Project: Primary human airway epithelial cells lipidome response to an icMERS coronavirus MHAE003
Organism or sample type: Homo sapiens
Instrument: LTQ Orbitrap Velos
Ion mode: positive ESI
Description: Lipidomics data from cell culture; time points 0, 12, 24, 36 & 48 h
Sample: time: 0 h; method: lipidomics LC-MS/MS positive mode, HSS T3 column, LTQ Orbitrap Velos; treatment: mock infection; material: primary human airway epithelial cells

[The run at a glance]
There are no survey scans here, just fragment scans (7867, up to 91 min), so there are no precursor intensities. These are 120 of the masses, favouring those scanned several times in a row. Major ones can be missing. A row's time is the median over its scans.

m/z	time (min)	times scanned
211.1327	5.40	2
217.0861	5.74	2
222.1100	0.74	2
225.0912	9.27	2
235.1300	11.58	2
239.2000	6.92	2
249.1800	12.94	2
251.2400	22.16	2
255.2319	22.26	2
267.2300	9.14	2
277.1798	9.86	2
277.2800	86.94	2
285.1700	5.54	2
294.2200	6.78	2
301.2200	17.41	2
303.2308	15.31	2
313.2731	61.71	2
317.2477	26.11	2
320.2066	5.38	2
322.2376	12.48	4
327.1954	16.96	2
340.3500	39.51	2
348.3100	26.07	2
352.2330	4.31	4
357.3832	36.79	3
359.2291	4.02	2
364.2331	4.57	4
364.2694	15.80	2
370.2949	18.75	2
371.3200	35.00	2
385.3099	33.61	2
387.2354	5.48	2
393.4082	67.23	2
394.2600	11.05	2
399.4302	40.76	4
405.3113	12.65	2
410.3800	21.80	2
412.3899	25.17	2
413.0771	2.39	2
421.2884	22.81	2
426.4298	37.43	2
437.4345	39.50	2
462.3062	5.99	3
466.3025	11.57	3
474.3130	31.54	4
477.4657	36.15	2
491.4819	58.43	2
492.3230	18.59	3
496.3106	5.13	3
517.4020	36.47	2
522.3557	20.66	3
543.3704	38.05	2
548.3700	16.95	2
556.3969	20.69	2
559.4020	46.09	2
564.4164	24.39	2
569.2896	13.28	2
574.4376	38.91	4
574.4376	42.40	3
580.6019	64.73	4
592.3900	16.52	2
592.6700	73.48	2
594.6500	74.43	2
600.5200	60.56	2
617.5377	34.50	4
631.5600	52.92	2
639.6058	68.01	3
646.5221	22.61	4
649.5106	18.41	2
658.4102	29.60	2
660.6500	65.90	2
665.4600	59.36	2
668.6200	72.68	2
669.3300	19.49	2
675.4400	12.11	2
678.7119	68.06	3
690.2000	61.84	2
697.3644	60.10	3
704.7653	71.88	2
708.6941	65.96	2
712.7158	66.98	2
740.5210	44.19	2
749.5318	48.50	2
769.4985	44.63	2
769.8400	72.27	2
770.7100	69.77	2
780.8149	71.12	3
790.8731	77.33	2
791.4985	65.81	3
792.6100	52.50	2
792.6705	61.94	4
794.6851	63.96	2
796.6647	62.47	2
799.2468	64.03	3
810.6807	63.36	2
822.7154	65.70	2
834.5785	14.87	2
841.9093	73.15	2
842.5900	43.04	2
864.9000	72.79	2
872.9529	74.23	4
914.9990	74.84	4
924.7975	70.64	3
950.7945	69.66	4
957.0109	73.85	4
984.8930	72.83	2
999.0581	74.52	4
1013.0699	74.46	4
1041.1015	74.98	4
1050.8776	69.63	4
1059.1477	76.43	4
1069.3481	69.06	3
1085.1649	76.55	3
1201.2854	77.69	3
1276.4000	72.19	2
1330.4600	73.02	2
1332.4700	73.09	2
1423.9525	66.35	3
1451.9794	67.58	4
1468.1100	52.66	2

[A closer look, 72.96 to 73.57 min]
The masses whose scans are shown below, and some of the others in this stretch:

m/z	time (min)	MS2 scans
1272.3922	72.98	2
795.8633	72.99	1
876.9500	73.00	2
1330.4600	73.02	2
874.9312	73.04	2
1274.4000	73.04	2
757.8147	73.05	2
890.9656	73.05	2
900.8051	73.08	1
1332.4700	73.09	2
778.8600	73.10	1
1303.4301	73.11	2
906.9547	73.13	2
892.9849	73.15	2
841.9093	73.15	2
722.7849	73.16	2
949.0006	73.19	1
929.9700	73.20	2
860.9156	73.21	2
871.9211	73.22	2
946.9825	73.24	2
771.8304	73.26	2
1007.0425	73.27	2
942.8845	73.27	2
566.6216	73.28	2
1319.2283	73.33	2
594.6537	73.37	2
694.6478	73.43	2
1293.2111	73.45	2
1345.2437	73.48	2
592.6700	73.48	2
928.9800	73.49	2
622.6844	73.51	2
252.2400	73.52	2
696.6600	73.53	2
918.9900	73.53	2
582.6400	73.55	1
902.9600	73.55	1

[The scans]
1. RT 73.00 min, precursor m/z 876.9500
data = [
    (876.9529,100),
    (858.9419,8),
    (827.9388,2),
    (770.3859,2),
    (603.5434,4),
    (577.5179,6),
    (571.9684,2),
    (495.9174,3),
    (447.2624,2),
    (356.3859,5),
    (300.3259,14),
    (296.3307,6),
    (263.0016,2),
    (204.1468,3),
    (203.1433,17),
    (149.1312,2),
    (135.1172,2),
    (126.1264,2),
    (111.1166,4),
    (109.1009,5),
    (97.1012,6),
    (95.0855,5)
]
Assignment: Precursor loses H2O to 858.9419. By mass alone: 135.1172 C10H15+, 111.1166 C8H15+, 109.1009 C8H13+, 97.1012 C7H13+, 95.0855 C7H11+. No formula scored well. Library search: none.

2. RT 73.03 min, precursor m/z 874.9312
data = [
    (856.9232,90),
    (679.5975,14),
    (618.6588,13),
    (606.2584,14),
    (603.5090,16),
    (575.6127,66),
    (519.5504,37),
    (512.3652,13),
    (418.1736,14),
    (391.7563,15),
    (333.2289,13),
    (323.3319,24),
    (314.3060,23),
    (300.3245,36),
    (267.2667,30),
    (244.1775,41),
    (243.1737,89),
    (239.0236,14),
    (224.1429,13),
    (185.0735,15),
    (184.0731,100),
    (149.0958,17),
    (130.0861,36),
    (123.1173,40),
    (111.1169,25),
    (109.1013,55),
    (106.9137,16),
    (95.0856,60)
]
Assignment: Precursor loses H2O to 856.9232. By mass alone: 123.1173 C9H15+, 111.1169 C8H15+, 109.1013 C8H13+, 95.0856 C7H11+. No formula scored well. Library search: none.

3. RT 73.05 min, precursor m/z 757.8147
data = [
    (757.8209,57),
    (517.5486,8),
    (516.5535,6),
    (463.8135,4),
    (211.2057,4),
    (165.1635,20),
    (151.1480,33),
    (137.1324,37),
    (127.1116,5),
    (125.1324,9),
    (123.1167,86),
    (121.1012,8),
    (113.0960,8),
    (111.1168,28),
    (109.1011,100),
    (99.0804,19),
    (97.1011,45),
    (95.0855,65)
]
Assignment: By mass alone: 165.1635 C12H21+, 151.1480 C11H19+, 137.1324 C10H17+, 125.1324 C9H17+, 123.1167 C9H15+, 121.1012 C9H13+, 111.1168 C8H15+, 109.1011 C8H13+, 97.1011 C7H13+, 95.0855 C7H11+. Candidate ion formulas, none certain: C53H105O+, score 0.44. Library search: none.

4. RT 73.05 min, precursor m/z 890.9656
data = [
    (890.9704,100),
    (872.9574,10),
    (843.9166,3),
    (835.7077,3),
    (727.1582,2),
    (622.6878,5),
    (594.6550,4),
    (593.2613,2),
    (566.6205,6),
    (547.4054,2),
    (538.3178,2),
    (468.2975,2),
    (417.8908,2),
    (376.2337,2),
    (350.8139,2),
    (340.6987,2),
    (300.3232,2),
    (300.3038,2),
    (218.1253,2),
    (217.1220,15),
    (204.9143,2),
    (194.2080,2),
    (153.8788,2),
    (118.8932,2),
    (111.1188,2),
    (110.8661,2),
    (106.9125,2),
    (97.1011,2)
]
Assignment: Precursor loses H2O to 872.9574. By mass alone: 97.1011 C7H13+. No formula scored well. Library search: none.

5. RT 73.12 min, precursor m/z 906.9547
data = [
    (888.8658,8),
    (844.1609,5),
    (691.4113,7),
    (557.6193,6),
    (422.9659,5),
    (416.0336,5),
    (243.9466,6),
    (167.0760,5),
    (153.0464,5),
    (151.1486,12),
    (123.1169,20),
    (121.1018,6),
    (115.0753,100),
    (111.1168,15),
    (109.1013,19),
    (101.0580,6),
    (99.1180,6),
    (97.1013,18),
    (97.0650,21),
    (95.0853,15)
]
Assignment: By mass alone: 151.1486 C11H19+, 123.1169 C9H15+, 121.1018 C9H13+, 111.1168 C8H15+, 109.1013 C8H13+, 99.1180 C7H15+, 97.1013 C7H13+, 95.0853 C7H11+. No formula scored well. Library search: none.

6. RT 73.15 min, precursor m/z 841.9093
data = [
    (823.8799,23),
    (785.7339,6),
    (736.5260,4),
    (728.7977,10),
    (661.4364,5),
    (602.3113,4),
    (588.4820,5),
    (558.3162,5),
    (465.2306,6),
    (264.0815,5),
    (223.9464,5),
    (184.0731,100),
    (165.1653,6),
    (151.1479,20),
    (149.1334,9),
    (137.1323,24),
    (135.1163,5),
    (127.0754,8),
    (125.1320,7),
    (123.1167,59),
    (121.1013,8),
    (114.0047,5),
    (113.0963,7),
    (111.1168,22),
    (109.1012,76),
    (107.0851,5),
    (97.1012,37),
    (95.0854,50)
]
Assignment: By mass alone: 151.1479 C11H19+, 149.1334 C11H17+, 137.1323 C10H17+, 135.1163 C10H15+, 125.1320 C9H17+, 123.1167 C9H15+, 121.1013 C9H13+, 111.1168 C8H15+, 109.1012 C8H13+, 107.0851 C8H11+, 97.1012 C7H13+, 95.0854 C7H11+. No formula scored well. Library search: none.

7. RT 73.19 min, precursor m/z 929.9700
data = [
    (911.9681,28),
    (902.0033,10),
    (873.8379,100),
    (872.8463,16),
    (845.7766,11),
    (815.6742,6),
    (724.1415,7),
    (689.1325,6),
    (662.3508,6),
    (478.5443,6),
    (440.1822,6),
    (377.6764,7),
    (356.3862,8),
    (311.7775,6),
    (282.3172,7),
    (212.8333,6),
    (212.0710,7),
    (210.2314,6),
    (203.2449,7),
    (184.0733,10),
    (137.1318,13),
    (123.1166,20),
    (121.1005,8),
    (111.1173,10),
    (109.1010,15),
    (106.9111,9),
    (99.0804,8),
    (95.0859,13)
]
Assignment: By mass alone: 123.1166 C9H15+, 111.1173 C8H15+, 109.1010 C8H13+, 95.0859 C7H11+. No formula scored well. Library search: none.

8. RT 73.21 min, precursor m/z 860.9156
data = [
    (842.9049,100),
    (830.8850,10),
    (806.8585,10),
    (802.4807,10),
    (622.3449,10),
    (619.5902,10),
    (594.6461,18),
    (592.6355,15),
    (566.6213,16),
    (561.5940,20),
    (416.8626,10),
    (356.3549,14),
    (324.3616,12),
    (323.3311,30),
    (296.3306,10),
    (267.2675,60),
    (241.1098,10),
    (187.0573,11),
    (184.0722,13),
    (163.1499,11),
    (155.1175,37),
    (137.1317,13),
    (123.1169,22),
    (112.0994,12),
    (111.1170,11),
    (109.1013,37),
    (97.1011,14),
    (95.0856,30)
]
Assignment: Tentative composition C58H118NO2+. Estimated probability 0.58.
Fragment ions: 95.0856: C7H11+; 97.1011: C7H13+; 109.1013: C8H13+; 111.1170: C8H15+; 123.1169: C9H15+; 137.1317: C10H17+; 267.2675: C18H35O+; 296.3306: C20H42N+; 323.3311: C22H43O+; 324.3616: C22H46N+; 356.3549: C22H46NO2+; 561.5940: C39H77O+; 566.6213: C38H80NO+; 592.6355: C40H82NO+; 842.9049: C58H116NO+ loss of H2O

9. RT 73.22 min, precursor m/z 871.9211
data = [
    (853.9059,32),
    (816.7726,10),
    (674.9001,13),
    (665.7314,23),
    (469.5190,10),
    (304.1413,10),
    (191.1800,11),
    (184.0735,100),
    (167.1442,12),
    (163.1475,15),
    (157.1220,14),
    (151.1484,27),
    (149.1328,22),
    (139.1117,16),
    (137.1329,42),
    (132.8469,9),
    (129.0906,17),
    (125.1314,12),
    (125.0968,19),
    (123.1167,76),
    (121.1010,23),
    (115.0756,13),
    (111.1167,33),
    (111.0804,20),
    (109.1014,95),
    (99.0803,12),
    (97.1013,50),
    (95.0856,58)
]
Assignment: By mass alone: 167.1442 C11H19O+, 151.1484 C11H19+, 149.1328 C11H17+, 137.1329 C10H17+, 125.1314 C9H17+, 125.0968 C8H13O+, 123.1167 C9H15+, 121.1010 C9H13+, 111.1167 C8H15+, 109.1014 C8H13+, 97.1013 C7H13+, 95.0856 C7H11+. No formula scored well. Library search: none.

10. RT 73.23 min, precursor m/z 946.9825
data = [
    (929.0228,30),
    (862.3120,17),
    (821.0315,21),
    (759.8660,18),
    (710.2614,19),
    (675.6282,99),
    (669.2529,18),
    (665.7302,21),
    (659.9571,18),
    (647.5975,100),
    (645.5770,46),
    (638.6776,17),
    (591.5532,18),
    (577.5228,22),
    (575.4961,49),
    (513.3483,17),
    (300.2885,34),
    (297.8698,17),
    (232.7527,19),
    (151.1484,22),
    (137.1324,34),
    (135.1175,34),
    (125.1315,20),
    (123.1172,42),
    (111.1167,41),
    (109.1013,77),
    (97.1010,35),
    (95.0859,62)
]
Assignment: By mass alone: 151.1484 C11H19+, 137.1324 C10H17+, 135.1175 C10H15+, 125.1315 C9H17+, 123.1172 C9H15+, 111.1167 C8H15+, 109.1013 C8H13+, 97.1010 C7H13+, 95.0859 C7H11+. No formula scored well. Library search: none.

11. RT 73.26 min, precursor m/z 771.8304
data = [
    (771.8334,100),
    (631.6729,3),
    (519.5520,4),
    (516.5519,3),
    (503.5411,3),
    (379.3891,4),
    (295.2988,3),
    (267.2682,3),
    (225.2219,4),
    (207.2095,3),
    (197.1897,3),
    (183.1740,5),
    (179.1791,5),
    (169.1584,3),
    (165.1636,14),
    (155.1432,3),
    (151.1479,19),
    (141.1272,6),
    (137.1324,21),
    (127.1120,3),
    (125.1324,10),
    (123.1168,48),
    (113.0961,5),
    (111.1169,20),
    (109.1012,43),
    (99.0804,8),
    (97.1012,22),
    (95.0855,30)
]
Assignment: By mass alone: 165.1636 C12H21+, 151.1479 C11H19+, 137.1324 C10H17+, 125.1324 C9H17+, 123.1168 C9H15+, 111.1169 C8H15+, 109.1012 C8H13+, 97.1012 C7H13+, 95.0855 C7H11+. No formula scored well. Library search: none.

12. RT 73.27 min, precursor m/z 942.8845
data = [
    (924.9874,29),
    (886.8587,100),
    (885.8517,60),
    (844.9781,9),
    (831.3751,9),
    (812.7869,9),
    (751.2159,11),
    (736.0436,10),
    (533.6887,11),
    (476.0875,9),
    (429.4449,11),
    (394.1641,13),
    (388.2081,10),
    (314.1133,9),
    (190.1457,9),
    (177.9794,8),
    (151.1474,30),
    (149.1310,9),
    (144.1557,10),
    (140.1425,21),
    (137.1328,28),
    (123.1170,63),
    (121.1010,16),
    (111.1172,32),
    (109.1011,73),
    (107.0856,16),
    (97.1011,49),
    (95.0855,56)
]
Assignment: By mass alone: 140.1425 C9H18N+, 137.1328 C10H17+, 123.1170 C9H15+, 121.1010 C9H13+, 111.1172 C8H15+, 109.1011 C8H13+, 107.0856 C8H11+, 97.1011 C7H13+, 95.0855 C7H11+. No formula scored well. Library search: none.

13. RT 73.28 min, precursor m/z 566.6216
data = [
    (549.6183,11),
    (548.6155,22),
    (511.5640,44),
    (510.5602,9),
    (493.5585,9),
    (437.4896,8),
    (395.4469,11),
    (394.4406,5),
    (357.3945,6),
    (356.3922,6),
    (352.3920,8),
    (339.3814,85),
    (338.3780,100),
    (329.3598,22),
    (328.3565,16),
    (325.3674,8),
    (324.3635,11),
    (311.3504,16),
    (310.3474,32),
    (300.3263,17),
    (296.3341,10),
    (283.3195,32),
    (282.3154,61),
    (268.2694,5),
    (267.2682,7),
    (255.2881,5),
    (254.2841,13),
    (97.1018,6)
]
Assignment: Tentative composition C38H80NO+. Estimated probability 0.58.
Fragment ions: 97.1018: C7H13+; 254.2841: C17H36N+; 267.2682: C18H35O+; 282.3154: C19H40N+; 300.3263: C19H42NO+; 310.3474: C21H44N+; 324.3635: C22H46N+; 328.3565: C21H46NO+; 338.3780: C23H48N+; 352.3920: C24H50N+; 394.4406: C27H56N+ loss of C11H24O; 510.5602: C34H72NO+ loss of C4H8; 548.6155: C38H78N+ loss of H2O

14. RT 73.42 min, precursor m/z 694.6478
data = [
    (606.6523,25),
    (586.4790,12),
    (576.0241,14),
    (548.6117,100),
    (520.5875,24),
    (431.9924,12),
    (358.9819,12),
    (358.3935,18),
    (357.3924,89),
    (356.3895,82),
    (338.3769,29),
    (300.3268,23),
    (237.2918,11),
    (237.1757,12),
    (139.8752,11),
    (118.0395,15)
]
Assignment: Tentative composition C47H84NO2+. This ion alone may not settle the call.

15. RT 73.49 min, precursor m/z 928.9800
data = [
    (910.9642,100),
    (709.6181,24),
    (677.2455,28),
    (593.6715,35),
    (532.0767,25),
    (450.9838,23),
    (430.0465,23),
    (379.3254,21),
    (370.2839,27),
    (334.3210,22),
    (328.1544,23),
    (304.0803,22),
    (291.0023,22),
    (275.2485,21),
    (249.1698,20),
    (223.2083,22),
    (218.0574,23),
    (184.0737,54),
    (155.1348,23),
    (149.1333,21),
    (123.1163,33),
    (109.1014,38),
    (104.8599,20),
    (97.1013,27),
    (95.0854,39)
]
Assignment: By mass alone: 149.1333 C11H17+, 123.1163 C9H15+, 109.1014 C8H13+, 97.1013 C7H13+, 95.0854 C7H11+. No formula scored well. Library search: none.

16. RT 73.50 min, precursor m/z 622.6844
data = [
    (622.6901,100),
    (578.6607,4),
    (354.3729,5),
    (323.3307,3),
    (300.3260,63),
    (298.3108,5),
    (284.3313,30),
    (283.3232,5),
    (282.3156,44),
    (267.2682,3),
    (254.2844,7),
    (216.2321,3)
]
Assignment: Tentative composition C42H88NO+. Estimated probability 0.57.
Fragment ions: 216.2321: C13H30NO+; 254.2844: C17H36N+; 267.2682: C18H35O+; 282.3156: C19H40N+; 284.3313: C19H42N+; 298.3108: C19H40NO+; 300.3260: C19H42NO+; 323.3307: C22H43O+; 354.3729: C23H48NO+; 578.6607: C40H84N+ loss of C2H4O; 622.6901: C42H88NO+ precursor

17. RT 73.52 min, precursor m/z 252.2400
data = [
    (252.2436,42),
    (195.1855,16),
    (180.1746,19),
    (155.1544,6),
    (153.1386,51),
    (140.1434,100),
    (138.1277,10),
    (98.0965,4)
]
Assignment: C15H30N3+; most likely C15H29N3 as [M+H]+. No structure assigned. Estimated probability 0.76.
Fragment ions: 98.0965: C6H12N+ loss of C9H18N2; 138.1277: C9H16N+ loss of C6H14N2; 140.1434: C9H18N+ loss of C6H12N2; 153.1386: C9H17N2+ loss of C6H13N; 155.1544: C9H19N2+ loss of C6H11N; 180.1746: C12H22N+ loss of C3H8N2; 195.1855: C12H23N2+ loss of C3H7N; 252.2436: C15H30N3+ precursor

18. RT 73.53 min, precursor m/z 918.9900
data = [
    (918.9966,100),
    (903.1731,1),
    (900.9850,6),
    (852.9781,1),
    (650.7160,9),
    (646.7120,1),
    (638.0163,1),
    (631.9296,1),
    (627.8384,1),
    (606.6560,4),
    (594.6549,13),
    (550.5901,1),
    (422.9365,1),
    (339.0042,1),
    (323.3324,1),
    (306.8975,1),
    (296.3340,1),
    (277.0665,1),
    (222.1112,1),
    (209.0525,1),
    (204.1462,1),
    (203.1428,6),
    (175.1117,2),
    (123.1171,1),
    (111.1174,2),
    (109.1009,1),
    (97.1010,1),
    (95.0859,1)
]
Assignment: Tentative composition C62H128NO2+. Estimated probability 0.54.
Fragment ions: 95.0859: C7H11+; 97.1010: C7H13+; 109.1009: C8H13+; 111.1174: C8H15+; 123.1171: C9H15+; 323.3324: C22H43O+; 550.5901: C37H76NO+; 594.6549: C40H84NO+; 606.6560: C41H84NO+; 650.7160: C44H92NO+; 900.9850: C62H126NO+ loss of H2O; 918.9966: C62H128NO2+ precursor

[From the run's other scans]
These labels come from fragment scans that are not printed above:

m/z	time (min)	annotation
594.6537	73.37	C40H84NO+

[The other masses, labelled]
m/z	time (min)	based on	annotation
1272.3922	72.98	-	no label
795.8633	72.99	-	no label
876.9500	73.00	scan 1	no label
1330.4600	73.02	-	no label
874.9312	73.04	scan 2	no label
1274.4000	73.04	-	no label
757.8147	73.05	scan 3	no label
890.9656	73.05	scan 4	no label
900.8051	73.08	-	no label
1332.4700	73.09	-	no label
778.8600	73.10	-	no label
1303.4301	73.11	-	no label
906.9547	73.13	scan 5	no label
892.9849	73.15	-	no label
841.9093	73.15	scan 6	no label
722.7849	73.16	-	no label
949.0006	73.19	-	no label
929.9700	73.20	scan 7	no label
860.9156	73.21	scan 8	tentatively C58H118NO2+
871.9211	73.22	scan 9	no label
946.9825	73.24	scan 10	no label
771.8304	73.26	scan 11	no label
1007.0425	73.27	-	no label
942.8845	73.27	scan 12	no label
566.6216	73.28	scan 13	tentatively C38H80NO+
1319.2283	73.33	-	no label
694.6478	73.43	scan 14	tentatively C47H84NO2+
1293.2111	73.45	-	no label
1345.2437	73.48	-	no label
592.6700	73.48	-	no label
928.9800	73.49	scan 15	no label
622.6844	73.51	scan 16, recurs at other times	tentatively C42H88NO+ (perhaps background, or a peak's tail)
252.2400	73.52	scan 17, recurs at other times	probably C15H29N3 [M+H]+ (perhaps background, or a peak's tail)
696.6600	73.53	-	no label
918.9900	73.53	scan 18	tentatively C62H128NO2+
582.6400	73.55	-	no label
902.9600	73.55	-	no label